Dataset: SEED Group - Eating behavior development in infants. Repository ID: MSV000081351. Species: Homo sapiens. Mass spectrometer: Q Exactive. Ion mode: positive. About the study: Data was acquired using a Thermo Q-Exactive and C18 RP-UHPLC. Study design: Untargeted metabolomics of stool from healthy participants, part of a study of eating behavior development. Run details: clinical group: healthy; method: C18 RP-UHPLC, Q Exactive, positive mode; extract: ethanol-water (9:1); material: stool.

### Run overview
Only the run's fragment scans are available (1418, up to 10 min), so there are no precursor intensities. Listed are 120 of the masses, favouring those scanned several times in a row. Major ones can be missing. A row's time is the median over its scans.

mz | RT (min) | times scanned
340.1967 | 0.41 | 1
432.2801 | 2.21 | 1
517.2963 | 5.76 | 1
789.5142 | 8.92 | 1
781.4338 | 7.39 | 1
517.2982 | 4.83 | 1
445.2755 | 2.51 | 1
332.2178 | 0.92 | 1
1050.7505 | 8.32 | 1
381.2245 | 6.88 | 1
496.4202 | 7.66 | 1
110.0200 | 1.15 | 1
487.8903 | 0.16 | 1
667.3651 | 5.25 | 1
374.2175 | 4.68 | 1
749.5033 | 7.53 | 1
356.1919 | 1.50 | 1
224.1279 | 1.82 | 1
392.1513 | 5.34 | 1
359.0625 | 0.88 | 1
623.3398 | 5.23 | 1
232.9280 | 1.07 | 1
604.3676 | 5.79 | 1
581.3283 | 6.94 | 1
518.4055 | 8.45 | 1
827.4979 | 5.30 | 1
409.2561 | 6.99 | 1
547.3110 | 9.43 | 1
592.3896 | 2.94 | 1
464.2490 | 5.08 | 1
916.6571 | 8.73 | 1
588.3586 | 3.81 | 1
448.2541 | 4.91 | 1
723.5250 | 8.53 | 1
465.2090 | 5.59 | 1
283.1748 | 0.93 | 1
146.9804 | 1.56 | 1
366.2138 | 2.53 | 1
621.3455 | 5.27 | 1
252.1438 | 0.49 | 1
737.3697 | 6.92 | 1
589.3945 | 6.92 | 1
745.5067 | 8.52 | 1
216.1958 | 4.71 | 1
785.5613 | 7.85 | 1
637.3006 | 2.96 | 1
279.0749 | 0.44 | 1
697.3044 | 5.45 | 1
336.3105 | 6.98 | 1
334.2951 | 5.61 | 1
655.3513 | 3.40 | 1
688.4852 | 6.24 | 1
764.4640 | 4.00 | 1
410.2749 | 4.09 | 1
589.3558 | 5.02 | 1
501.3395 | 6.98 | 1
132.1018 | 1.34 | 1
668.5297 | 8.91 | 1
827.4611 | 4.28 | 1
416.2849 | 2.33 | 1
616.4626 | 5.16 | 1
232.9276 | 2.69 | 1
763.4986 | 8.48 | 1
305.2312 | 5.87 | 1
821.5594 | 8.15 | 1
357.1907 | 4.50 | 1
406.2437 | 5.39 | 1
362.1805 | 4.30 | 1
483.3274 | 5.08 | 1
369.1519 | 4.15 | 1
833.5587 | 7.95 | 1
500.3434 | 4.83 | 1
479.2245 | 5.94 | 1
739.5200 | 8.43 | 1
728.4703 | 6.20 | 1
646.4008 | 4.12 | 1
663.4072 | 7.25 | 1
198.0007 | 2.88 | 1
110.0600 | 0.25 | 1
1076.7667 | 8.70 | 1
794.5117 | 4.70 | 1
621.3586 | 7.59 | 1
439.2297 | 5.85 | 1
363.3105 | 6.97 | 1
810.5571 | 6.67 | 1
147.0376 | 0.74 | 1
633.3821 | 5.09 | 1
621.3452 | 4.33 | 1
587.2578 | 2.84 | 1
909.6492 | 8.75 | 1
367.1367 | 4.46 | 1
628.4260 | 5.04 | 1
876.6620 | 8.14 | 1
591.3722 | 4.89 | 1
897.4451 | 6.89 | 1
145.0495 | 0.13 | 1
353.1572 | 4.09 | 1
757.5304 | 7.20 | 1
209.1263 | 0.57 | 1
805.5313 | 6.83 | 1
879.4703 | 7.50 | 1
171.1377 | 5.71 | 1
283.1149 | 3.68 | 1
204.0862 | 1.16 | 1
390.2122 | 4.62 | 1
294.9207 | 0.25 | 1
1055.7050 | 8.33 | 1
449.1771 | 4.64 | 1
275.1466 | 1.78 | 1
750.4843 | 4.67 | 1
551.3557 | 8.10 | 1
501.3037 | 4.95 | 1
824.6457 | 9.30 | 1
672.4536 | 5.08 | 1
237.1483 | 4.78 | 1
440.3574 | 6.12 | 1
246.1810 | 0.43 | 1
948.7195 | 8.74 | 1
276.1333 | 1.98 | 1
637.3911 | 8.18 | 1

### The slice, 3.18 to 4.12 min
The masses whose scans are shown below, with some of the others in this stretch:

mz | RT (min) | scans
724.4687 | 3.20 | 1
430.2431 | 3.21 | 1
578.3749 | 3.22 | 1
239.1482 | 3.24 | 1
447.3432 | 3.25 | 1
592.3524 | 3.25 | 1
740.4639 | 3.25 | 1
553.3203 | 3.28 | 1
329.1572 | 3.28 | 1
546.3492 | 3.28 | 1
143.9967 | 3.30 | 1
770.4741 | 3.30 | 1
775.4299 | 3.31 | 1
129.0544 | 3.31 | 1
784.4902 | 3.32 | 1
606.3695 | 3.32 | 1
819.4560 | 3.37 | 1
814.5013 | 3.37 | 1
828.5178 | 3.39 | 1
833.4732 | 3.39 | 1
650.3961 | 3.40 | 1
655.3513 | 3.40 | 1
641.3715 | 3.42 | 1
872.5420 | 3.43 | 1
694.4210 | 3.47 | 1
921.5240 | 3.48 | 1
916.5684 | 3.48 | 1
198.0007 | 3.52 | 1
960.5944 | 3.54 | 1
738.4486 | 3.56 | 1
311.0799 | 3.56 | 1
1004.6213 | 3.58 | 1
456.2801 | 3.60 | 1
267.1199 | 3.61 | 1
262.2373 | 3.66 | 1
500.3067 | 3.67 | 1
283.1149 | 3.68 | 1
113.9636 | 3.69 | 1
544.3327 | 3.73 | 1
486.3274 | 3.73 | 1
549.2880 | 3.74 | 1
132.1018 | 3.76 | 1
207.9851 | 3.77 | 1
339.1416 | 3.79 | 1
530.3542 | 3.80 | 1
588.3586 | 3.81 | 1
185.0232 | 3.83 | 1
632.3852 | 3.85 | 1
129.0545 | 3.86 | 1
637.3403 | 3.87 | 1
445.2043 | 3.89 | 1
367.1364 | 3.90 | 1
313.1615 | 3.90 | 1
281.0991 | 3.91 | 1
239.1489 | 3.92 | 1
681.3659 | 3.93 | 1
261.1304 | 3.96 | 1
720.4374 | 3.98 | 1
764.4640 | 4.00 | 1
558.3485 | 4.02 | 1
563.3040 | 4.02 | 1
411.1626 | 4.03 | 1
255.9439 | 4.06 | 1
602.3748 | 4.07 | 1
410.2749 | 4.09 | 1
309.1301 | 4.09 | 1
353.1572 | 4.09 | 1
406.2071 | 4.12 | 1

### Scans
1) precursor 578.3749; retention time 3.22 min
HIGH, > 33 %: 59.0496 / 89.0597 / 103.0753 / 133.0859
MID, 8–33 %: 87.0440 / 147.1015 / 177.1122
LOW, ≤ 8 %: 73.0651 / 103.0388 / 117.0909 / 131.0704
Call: Likely COCCOCCOCCOCCOCCOCCOCCOCCOCCOCCOCCOCCO (C25H52O13, [M+NH4]+). Likely class: Organooxygen compounds.
Assigned peaks: 59.0496: C3H7O+; 73.0651: C4H9O+; 87.0440: C4H7O2+; 89.0597: C4H9O2+; 103.0388: C4H7O3+; 103.0753: C5H11O2+ (piece *CCOCCOC); 117.0909: C6H13O2+; 131.0704: C6H11O3+; 147.1015: C7H15O3+ (piece *CCOCCOCCOC); 177.1122: C8H17O4+
Ranked candidates for C25H52O13 [M+NH4]+: COCCOCCOCCOCCOCCOCCOCCOCCOCCOCCOCCOCCO 73%; none of these 27%

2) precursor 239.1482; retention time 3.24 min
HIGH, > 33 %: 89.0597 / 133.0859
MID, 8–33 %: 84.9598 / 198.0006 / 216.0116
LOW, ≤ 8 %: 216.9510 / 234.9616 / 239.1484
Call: Likely pentaethylene glycol, OCCOCCOCCOCCOCCO (C10H22O6, [M+H]+). Likely class: Organooxygen compounds.
Assigned peaks: 89.0597: C4H9O2+ (piece *CCOCCO); 239.1484: C10H23O6+ precursor
Ranked candidates for C10H22O6 [M+H]+: pentaethylene glycol, OCCOCCOCCOCCOCCO 87%; none of these 13%

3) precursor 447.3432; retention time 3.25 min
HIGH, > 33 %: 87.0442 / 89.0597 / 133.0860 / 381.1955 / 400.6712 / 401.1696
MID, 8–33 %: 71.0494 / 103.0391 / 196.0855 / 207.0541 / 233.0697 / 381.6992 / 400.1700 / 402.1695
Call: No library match. Formula: undetermined. By mass alone: 103.0391 C4H7O3+, 89.0597 C4H9O2+, 87.0442 C4H7O2+. Often a marker: 89.0597 (polyethylene glycol unit); isomers are possible.

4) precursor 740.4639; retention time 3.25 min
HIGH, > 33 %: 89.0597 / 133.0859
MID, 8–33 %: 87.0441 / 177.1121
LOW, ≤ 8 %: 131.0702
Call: Likely HO-PEG16-OH, OCCOCCOCCOCCOCCOCCOCCOCCOCCOCCOCCOCCOCCOCCOCCOCCO (C32H66O17, [M+NH4]+). Likely class: Organooxygen compounds.
Assigned peaks: 87.0441: C4H7O2+; 89.0597: C4H9O2+ (piece *CCOCCO); 131.0702: C6H11O3+; 177.1121: C8H17O4+ (piece *CCOCCOCCOCCO)
Ranked candidates for C32H66O17 [M+NH4]+: HO-PEG16-OH, OCCOCCOCCOCCOCCOCCOCCOCCOCCOCCOCCOCCOCCOCCOCCOCCO 84%; none of these 16%

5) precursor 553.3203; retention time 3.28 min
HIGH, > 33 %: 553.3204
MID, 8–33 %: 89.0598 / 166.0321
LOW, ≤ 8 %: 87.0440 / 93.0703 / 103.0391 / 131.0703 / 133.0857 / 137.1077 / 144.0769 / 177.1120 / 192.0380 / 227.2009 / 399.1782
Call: Likely formula C24H50O12 ([M+Na]+, ion C24H50NaO12+). This ion alone may not settle the call.
Assigned peaks: 87.0440: C4H7O2+; 89.0598: C4H9O2+; 93.0703: C7H9+; 103.0391: C4H7O3+; 131.0703: C6H11O3+; 177.1120: C8H17O4+; 227.2009: C14H27O2+; 553.3204: C24H50NaO12+ precursor

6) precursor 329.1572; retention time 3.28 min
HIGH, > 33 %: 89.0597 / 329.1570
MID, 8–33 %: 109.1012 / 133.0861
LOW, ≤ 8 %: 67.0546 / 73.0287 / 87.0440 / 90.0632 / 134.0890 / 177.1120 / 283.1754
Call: Ion formula probably C14H26NaO7+. The call may need more than this one scan.
Assigned peaks: 67.0546: C5H7+; 73.0287: C3H5O2+; 87.0440: C4H7O2+; 89.0597: C4H9O2+; 109.1012: C8H13+; 177.1120: C8H17O4+; 329.1570: C14H26NaO7+ precursor

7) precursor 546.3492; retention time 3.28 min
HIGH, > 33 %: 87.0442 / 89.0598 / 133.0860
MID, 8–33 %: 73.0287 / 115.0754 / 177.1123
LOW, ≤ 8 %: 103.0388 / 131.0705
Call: Tentatively C=COCCOCCOCCOCCOCCOCCOCCOCCOCCOCCOCCO (C24H48O12, [M+NH4]+).
Assigned peaks: 73.0287: C3H5O2+; 87.0442: C4H7O2+; 89.0598: C4H9O2+; 103.0388: C4H7O3+; 115.0754: C6H11O2+; 131.0705: C6H11O3+; 177.1123: C8H17O4+
Ranked candidates for C24H48O12 [M+NH4]+: C=COCCOCCOCCOCCOCCOCCOCCOCCOCCOCCOCCO 53%; none of these 47%

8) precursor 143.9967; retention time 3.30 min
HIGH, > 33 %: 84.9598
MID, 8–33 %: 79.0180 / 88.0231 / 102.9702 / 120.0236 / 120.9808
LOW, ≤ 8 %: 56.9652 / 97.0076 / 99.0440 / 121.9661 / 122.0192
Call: Likely inorganic or metal-containing ion.

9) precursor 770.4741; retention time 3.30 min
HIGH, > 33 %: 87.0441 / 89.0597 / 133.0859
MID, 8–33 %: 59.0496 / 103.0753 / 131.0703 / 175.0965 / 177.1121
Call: Ion formula probably C33H72NO18+.
Assigned peaks: 59.0496: C3H7O+; 87.0441: C4H7O2+; 89.0597: C4H9O2+; 103.0753: C5H11O2+; 131.0703: C6H11O3+; 175.0965: C8H15O4+; 177.1121: C8H17O4+

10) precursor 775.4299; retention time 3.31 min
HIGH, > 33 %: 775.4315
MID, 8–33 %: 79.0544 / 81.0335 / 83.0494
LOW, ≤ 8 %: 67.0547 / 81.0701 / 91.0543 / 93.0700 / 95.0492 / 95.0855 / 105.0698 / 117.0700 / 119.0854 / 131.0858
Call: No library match. Formula: undetermined. By mass alone: 131.0858 C10H11+, 119.0854 C9H11+, 117.0700 C9H9+, 105.0698 C8H9+, 95.0855 C7H11+, 93.0700 C7H9+, 91.0543 C7H7+, 81.0701 C6H9+, 79.0544 C6H7+, 67.0547 C5H7+. Often a marker: 91.0543 (benzyl or tropylium); isomers are possible.

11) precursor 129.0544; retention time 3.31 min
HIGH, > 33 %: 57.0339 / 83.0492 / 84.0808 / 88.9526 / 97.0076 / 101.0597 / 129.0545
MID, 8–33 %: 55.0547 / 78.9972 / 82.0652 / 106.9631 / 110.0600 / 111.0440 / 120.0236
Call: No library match. Formula: undetermined. Neutral losses: H2O to 111.0440, CO to 101.0597, CH2O2 to 83.0492, C2H2O3 to 55.0547. By mass alone: 57.0339 C3H5O+, 55.0547 C4H7+.

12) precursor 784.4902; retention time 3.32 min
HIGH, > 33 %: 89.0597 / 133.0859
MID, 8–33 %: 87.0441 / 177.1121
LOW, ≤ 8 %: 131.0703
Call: Likely HO-PEG17-OH, OCCOCCOCCOCCOCCOCCOCCOCCOCCOCCOCCOCCOCCOCCOCCOCCOCCO (C34H70O18, [M+NH4]+). Likely class: Organooxygen compounds.
Assigned peaks: 87.0441: C4H7O2+; 89.0597: C4H9O2+ (piece *CCOCCO); 131.0703: C6H11O3+; 177.1121: C8H17O4+ (piece *CCOCCOCCOCCO)
Ranked candidates for C34H70O18 [M+NH4]+: HO-PEG17-OH, OCCOCCOCCOCCOCCOCCOCCOCCOCCOCCOCCOCCOCCOCCOCCOCCOCCO 87%; none of these 13%

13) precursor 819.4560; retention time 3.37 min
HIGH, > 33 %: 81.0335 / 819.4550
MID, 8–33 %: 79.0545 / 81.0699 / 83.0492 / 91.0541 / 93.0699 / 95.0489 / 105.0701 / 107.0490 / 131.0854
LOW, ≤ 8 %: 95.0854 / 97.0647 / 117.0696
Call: Likely formula C35H72O19 ([M+Na]+, ion C35H72NaO19+). This ion alone may not settle the call.
Assigned peaks: 79.0545: C6H7+; 81.0335: C5H5O+; 81.0699: C6H9+; 83.0492: C5H7O+; 91.0541: C7H7+; 93.0699: C7H9+; 95.0489: C6H7O+; 95.0854: C7H11+; 97.0647: C6H9O+; 105.0701: C8H9+; 107.0490: C7H7O+; 117.0696: C9H9+; 131.0854: C10H11+; 819.4550: C35H72NaO19+ precursor

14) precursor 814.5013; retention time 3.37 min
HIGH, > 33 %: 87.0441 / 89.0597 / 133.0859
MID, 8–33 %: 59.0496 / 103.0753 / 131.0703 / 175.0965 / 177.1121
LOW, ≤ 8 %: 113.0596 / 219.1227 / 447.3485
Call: Comes out with scan 13, and the two masses fit one molecule, C35H72O19, as [M+Na]+ there and [M+NH4]+ here. So this ion is probably C35H76NO19+.
Assigned peaks: 59.0496: C3H7O+; 87.0441: C4H7O2+; 89.0597: C4H9O2+; 103.0753: C5H11O2+; 113.0596: C6H9O2+; 131.0703: C6H11O3+; 175.0965: C8H15O4+; 177.1121: C8H17O4+; 219.1227: C10H19O5+; 447.3485: C28H47O4+
Ranked candidates for C35H72O19 [M+NH4]+: OCCOCCOCCOCCOCCOCCOCCOCCOCCOCCOCCOCCOCCOCCOCCOCCOCC(O)CO (in silico) 6%; OCCOCCOCCOCCOCC(COCCOCCOCCO)(COCCOCCOCCOCCO)COCCOCCOCCOCCO 4%; none of these 90%

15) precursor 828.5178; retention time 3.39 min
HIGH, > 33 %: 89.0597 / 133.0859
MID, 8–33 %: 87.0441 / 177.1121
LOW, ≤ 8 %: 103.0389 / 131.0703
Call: Likely OCCOCCOCCOCCOCCOCCOCCOCCOCCOCCOCCOCCOCCOCCOCCOCCOCCOCCO (C36H74O19, [M+NH4]+). Likely class: Organooxygen compounds.
Assigned peaks: 87.0441: C4H7O2+; 89.0597: C4H9O2+ (piece *CCOCCO); 103.0389: C4H7O3+; 131.0703: C6H11O3+; 177.1121: C8H17O4+ (piece *CCOCCOCCOCCO)
Ranked candidates for C36H74O19 [M+NH4]+: OCCOCCOCCOCCOCCOCCOCCOCCOCCOCCOCCOCCOCCOCCOCCOCCOCCOCCO 70%; none of these 30%

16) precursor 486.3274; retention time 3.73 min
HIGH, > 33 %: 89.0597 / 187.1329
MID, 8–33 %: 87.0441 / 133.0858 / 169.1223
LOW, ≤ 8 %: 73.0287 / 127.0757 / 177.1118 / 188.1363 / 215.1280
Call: Likely formula C22H44O10 ([M+NH4]+, ion C22H48NO10+). Likely class: Fatty Acyls.
Assigned peaks: 73.0287: C3H5O2+; 87.0441: C4H7O2+; 89.0597: C4H9O2+; 127.0757: C7H11O2+; 169.1223: C10H17O2+; 177.1118: C8H17O4+; 187.1329: C10H19O3+; 215.1280: C11H19O4+
Ranked candidates for C22H44O10 [M+NH4]+: O=C(CCCCCCCO)OCCOCCOCCOCCOCCOCCOCCO (in silico) 11%; none of these 89%

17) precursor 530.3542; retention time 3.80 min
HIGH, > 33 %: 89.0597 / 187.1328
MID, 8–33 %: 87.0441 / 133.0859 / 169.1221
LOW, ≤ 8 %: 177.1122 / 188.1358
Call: Likely formula C24H48O11 ([M+NH4]+, ion C24H52NO11+). Likely class: Fatty Acyls.
Assigned peaks: 87.0441: C4H7O2+; 89.0597: C4H9O2+; 169.1221: C10H17O2+; 177.1122: C8H17O4+; 187.1328: C10H19O3+
Ranked candidates for C24H48O11 [M+NH4]+: O=C(CCCCCCCO)OCCOCCOCCOCCOCCOCCOCCOCCO (in silico) 20%; none of these 80%

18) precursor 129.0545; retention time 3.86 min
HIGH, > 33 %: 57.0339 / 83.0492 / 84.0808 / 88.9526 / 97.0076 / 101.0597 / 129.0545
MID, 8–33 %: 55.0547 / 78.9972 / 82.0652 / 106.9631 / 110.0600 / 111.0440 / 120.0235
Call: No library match. Formula: undetermined. Neutral losses: H2O to 111.0440, CO to 101.0597, CH2O2 to 83.0492, C2H2O3 to 55.0547. By mass alone: 57.0339 C3H5O+, 55.0547 C4H7+.

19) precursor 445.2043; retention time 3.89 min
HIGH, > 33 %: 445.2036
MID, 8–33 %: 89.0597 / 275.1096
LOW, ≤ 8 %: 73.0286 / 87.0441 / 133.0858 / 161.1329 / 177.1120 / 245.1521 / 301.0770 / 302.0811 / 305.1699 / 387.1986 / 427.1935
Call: Likely formula C19H34O10 ([M+Na]+, ion C19H34NaO10+).
Assigned peaks: 73.0286: C3H5O2+; 87.0441: C4H7O2+; 89.0597: C4H9O2+; 161.1329: C12H17+; 177.1120: C8H17O4+; 275.1096: C10H20NaO7+; 387.1986: C17H32NaO8+ (C2H2O2 lost); 427.1935: C19H32NaO9+ (H2O lost); 445.2036: C19H34NaO10+ precursor

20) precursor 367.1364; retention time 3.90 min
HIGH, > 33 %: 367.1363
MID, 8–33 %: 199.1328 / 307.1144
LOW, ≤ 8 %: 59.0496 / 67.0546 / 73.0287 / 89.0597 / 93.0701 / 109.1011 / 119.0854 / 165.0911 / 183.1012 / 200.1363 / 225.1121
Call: Likely formula C16H24O8 ([M+Na]+, ion C16H24NaO8+).
Assigned peaks: 59.0496: C3H7O+; 67.0546: C5H7+; 73.0287: C3H5O2+; 89.0597: C4H9O2+; 93.0701: C7H9+; 109.1011: C8H13+; 119.0854: C9H11+; 165.0911: C10H13O2+; 183.1012: C10H15O3+; 199.1328: C11H19O3+; 225.1121: C12H17O4+; 307.1144: C14H20NaO6+ (C2H4O2 lost); 367.1363: C16H24NaO8+ precursor

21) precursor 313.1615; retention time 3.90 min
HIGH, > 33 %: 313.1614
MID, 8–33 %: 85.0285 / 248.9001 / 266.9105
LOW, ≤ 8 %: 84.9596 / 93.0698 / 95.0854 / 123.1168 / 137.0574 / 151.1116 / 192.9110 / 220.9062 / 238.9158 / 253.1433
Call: Ion formula probably C14H26NaO6+.
Assigned peaks: 85.0285: C4H5O2+; 93.0698: C7H9+; 95.0854: C7H11+; 123.1168: C9H15+; 137.0574: C6H10NaO2+; 151.1116: C10H15O+; 253.1433: C14H21O4+; 313.1614: C14H26NaO6+ precursor

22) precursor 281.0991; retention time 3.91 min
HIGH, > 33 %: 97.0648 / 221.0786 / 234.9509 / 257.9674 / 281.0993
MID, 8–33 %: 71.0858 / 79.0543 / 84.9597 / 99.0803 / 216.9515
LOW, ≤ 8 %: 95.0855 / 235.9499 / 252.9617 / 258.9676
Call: Likely formula C12H18O6 ([M+Na]+, ion C12H18NaO6+).

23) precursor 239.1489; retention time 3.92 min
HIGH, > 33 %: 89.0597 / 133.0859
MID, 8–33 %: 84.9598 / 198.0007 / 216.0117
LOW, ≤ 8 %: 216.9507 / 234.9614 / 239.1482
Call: Likely pentaethylene glycol, OCCOCCOCCOCCOCCO (C10H22O6, [M+H]+). Likely class: Organooxygen compounds.
Assigned peaks: 89.0597: C4H9O2+ (piece *CCOCCO); 239.1482: C10H23O6+ precursor
Ranked candidates for C10H22O6 [M+H]+: pentaethylene glycol, OCCOCCOCCOCCOCCO 87%; none of these 13%

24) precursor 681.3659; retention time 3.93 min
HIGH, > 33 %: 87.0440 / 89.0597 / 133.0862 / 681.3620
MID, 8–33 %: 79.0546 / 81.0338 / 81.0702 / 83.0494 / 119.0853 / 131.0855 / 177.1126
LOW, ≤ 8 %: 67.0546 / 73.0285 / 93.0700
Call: Likely formula C30H58O15 ([M+Na]+, ion C30H58NaO15+). This ion alone may not settle the call.
Assigned peaks: 67.0546: C5H7+; 73.0285: C3H5O2+; 79.0546: C6H7+; 81.0338: C5H5O+; 81.0702: C6H9+; 83.0494: C5H7O+; 87.0440: C4H7O2+; 89.0597: C4H9O2+; 93.0700: C7H9+; 119.0853: C9H11+; 131.0855: C10H11+; 177.1126: C8H17O4+; 681.3620: C30H58NaO15+ precursor

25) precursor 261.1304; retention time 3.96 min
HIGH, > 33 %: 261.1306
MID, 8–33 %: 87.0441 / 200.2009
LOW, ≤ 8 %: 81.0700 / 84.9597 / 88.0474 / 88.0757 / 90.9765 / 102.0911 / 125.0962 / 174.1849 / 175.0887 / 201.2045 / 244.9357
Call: The ion is C10H22NaO6+. This ion alone may not settle the call.

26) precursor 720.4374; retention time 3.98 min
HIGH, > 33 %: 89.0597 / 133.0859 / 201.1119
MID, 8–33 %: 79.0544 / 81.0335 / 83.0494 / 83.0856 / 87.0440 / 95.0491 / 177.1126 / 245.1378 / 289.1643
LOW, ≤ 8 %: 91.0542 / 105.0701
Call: Likely formula C32H62O16 ([M+NH4]+, ion C32H66NO16+). This scan alone may not settle the call.
Assigned peaks: 79.0544: C6H7+; 81.0335: C5H5O+; 83.0494: C5H7O+; 83.0856: C6H11+; 87.0440: C4H7O2+; 89.0597: C4H9O2+; 91.0542: C7H7+; 95.0491: C6H7O+; 105.0701: C8H9+; 177.1126: C8H17O4+; 201.1119: C10H17O4+; 245.1378: C12H21O5+; 289.1643: C14H25O6+
Ranked candidates for C32H62O16 [M+NH4]+: O=C(CCCCCCC(=O)OCCOCCOCCOCCOCCOCCO)OCCOCCOCCOCCOCCOCCO (in silico) 7%; O=C(O)CCCCCCC(=O)OCCOCCOCCOCCOCCOCCOCCOCCOCCOCCOCCOCCO (in silico) 6%; none of these 87%

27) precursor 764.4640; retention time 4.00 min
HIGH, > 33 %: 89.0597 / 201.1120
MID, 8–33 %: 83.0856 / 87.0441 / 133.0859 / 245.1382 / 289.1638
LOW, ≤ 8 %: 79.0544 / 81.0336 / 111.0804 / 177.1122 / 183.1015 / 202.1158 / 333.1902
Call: Ion formula probably C34H70NO17+.
Assigned peaks: 79.0544: C6H7+; 81.0336: C5H5O+; 83.0856: C6H11+; 87.0441: C4H7O2+; 89.0597: C4H9O2+; 111.0804: C7H11O+; 177.1122: C8H17O4+; 183.1015: C10H15O3+; 201.1120: C10H17O4+; 245.1382: C12H21O5+; 289.1638: C14H25O6+; 333.1902: C16H29O7+
Ranked candidates for C34H66O17 [M+NH4]+: O=C(O)CCCCCCC(=O)OCCOCCOCCOCCOCCOCCOCCOCCOCCOCCOCCOCCOCCO (in silico) 17%; none of these 83%

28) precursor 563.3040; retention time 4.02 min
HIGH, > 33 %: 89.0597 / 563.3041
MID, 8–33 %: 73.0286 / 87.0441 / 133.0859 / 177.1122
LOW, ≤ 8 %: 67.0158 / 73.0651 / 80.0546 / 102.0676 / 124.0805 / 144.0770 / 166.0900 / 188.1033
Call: Likely formula C25H48O12 ([M+Na]+, ion C25H48NaO12+). This ion alone may not settle the call.
Assigned peaks: 67.0158: C2H4NaO+; 73.0286: C3H5O2+; 73.0651: C4H9O+; 87.0441: C4H7O2+; 89.0597: C4H9O2+; 177.1122: C8H17O4+; 563.3041: C25H48NaO12+ precursor

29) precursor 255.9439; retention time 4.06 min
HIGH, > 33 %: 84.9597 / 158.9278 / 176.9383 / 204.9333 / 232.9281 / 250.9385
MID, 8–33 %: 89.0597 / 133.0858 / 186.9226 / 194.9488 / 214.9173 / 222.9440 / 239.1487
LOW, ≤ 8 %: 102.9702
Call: Likely inorganic or metal-containing ion.

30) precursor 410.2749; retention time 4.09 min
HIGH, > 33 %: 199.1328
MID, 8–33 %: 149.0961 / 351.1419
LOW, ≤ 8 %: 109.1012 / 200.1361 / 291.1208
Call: Likely formula C19H36O8 ([M+NH4]+, ion C19H40NO8+). Likely class: Fatty Acyls.
Assigned peaks: 109.1012: C8H13+; 149.0961: C10H13O+; 199.1328: C11H19O3+
Ranked candidates for C19H36O8 [M+NH4]+: O=CCCCCCCCC(=O)OCCOCCOCCOCCOCCO (in silico) 6%; COC(=O)CCCCCCCCC(=O)OCCOCCOCCOCCO (in silico) 4%; O=C(O)CCCCCCCCCC(=O)OCCOCCOCCOCCO (in silico) 3%; none of these 87%

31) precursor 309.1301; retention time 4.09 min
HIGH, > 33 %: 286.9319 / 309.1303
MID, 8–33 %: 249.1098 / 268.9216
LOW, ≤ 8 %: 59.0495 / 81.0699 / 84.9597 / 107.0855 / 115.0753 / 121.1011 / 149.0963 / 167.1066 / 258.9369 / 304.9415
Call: Likely formula C14H22O6 ([M+Na]+, ion C14H22NaO6+).

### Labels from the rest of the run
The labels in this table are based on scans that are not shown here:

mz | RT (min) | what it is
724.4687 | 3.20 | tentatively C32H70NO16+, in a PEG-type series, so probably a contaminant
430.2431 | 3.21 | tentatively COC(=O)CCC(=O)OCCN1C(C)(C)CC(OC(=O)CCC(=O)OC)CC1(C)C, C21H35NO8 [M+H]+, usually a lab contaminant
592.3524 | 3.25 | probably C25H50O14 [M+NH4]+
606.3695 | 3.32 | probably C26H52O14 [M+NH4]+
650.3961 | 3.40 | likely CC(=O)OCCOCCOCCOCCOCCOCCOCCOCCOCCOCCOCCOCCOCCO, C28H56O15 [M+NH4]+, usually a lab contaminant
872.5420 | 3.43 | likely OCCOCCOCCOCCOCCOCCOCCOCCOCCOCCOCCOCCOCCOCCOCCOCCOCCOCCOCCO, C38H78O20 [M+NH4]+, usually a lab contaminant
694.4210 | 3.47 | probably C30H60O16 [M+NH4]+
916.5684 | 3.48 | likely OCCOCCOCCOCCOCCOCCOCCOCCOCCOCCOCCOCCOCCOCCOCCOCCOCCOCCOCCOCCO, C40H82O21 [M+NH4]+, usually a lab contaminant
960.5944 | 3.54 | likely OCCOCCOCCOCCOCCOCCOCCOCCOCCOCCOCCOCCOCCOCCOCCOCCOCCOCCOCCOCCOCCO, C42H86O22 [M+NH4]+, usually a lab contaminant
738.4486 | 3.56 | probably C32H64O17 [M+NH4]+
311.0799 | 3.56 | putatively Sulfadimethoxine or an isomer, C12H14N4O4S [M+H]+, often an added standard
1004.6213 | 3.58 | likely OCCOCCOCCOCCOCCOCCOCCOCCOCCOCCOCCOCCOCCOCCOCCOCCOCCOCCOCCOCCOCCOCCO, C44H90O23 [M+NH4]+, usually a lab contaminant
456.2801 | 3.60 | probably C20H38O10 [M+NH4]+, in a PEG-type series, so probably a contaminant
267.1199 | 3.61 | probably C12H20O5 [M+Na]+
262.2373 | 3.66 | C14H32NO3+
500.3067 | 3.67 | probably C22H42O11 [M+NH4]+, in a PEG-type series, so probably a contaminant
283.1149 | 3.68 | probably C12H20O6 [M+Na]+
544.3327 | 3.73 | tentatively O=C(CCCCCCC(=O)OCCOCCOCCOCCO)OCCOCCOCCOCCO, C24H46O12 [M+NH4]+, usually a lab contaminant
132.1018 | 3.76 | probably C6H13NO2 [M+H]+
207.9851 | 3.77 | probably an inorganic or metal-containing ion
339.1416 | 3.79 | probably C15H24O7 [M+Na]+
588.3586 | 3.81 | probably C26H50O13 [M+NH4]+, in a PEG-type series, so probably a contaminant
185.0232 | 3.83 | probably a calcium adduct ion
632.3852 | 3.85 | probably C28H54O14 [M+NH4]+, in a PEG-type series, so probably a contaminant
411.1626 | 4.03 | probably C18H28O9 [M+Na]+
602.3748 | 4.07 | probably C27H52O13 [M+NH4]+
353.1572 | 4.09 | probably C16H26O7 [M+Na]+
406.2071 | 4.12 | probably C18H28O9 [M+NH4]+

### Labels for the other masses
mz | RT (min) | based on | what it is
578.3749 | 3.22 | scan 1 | likely COCCOCCOCCOCCOCCOCCOCCOCCOCCOCCOCCOCCO, C25H52O13 [M+NH4]+, usually a lab contaminant
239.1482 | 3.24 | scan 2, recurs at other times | likely pentaethylene glycol, C10H22O6 [M+H]+, usually a lab contaminant (perhaps background, or a peak's tail)
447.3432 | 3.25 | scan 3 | no label
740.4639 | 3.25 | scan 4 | likely HO-PEG16-OH, C32H66O17 [M+NH4]+, usually a lab contaminant
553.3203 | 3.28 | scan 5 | probably C24H50O12 [M+Na]+
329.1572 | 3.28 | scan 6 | tentatively C14H26NaO7+
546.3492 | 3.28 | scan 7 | tentatively C=COCCOCCOCCOCCOCCOCCOCCOCCOCCOCCOCCO, C24H48O12 [M+NH4]+, usually a lab contaminant
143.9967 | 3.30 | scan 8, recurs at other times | probably an inorganic or metal-containing ion (perhaps background, or a peak's tail)
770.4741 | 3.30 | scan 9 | tentatively C33H72NO18+
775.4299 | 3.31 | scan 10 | no label
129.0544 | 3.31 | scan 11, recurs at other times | no label (perhaps background, or a peak's tail)
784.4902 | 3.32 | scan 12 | likely HO-PEG17-OH, C34H70O18 [M+NH4]+, usually a lab contaminant
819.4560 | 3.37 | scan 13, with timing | probably [M+Na]+ of the molecule that gives 814.5013 (C35H72O19)
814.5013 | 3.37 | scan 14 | probably C35H72O19 [M+NH4]+
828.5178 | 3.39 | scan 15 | likely OCCOCCOCCOCCOCCOCCOCCOCCOCCOCCOCCOCCOCCOCCOCCOCCOCCOCCO, C36H74O19 [M+NH4]+, usually a lab contaminant
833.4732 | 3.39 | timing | probably [M+Na]+ of the molecule that gives 828.5178 (C36H74O19), usually a lab contaminant
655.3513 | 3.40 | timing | probably [M+Na]+ of the molecule that gives 650.3961 (C28H56O15), usually a lab contaminant
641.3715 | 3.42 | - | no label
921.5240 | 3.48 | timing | probably [M+Na]+ of the molecule that gives 916.5684 (C40H82O21), usually a lab contaminant
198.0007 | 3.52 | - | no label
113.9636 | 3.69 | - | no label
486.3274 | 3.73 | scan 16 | probably C22H44O10 [M+NH4]+
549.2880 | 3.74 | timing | probably [M+Na]+ of the molecule that gives 544.3327 (tentatively O=C(CCCCCCC(=O)OCCOCCOCCOCCO)OCCOCCOCCOCCO), usually a lab contaminant
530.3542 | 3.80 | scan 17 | probably C24H48O11 [M+NH4]+
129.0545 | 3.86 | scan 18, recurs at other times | no label (perhaps background, or a peak's tail)
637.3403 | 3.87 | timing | probably [M+Na]+ of the molecule that gives 632.3852 (C28H54O14), in a PEG-type series, so probably a contaminant
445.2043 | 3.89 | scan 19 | probably C19H34O10 [M+Na]+
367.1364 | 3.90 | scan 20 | probably C16H24O8 [M+Na]+
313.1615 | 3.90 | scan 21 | tentatively C14H26NaO6+
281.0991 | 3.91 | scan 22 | probably C12H18O6 [M+Na]+
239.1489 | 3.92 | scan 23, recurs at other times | likely pentaethylene glycol, C10H22O6 [M+H]+, usually a lab contaminant (perhaps background, or a peak's tail)
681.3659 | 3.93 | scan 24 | probably C30H58O15 [M+Na]+
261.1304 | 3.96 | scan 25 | probably C10H22NaO6+
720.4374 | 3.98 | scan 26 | probably C32H62O16 [M+NH4]+, in a PEG-type series, so probably a contaminant
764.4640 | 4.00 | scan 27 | tentatively C34H70NO17+, in a PEG-type series, so probably a contaminant
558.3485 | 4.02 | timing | probably [M+NH4]+ of the molecule that gives 563.3040 (C25H48O12)
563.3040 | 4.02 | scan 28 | probably C25H48O12 [M+Na]+
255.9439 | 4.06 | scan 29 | probably an inorganic or metal-containing ion
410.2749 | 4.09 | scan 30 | probably C19H36O8 [M+NH4]+
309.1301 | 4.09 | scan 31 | probably C14H22O6 [M+Na]+

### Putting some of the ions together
- At 3.37 min, 2 masses probably come from one molecule, C35H72O19: 814.5013 [M+NH4]+ and 819.4560 [M+Na]+.
- At 3.39 min, 2 masses probably come from one molecule, likely OCCOCCOCCOCCOCCOCCOCCOCCOCCOCCOCCOCCOCCOCCOCCOCCOCCOCCO (C36H74O19), usually a lab contaminant: 828.5178 [M+NH4]+ and 833.4732 [M+Na]+.
- At 3.40 min, 2 masses probably come from one molecule, likely CC(=O)OCCOCCOCCOCCOCCOCCOCCOCCOCCOCCOCCOCCOCCO (C28H56O15), usually a lab contaminant: 650.3961 [M+NH4]+ and 655.3513 [M+Na]+.
- At 3.48 min, 2 masses probably come from one molecule, likely OCCOCCOCCOCCOCCOCCOCCOCCOCCOCCOCCOCCOCCOCCOCCOCCOCCOCCOCCOCCO (C40H82O21), usually a lab contaminant: 916.5684 [M+NH4]+ and 921.5240 [M+Na]+.
- At 3.73 min, 2 masses probably come from one molecule, tentatively O=C(CCCCCCC(=O)OCCOCCOCCOCCO)OCCOCCOCCOCCO (C24H46O12), usually a lab contaminant: 544.3327 [M+NH4]+ and 549.2880 [M+Na]+.
- At 3.85 min, 2 masses probably come from one molecule, C28H54O14, in a PEG-type series, so probably a contaminant: 632.3852 [M+NH4]+ and 637.3403 [M+Na]+.
- At 4.02 min, 2 masses probably come from one molecule, C25H48O12: 563.3040 [M+Na]+ and 558.3485 [M+NH4]+.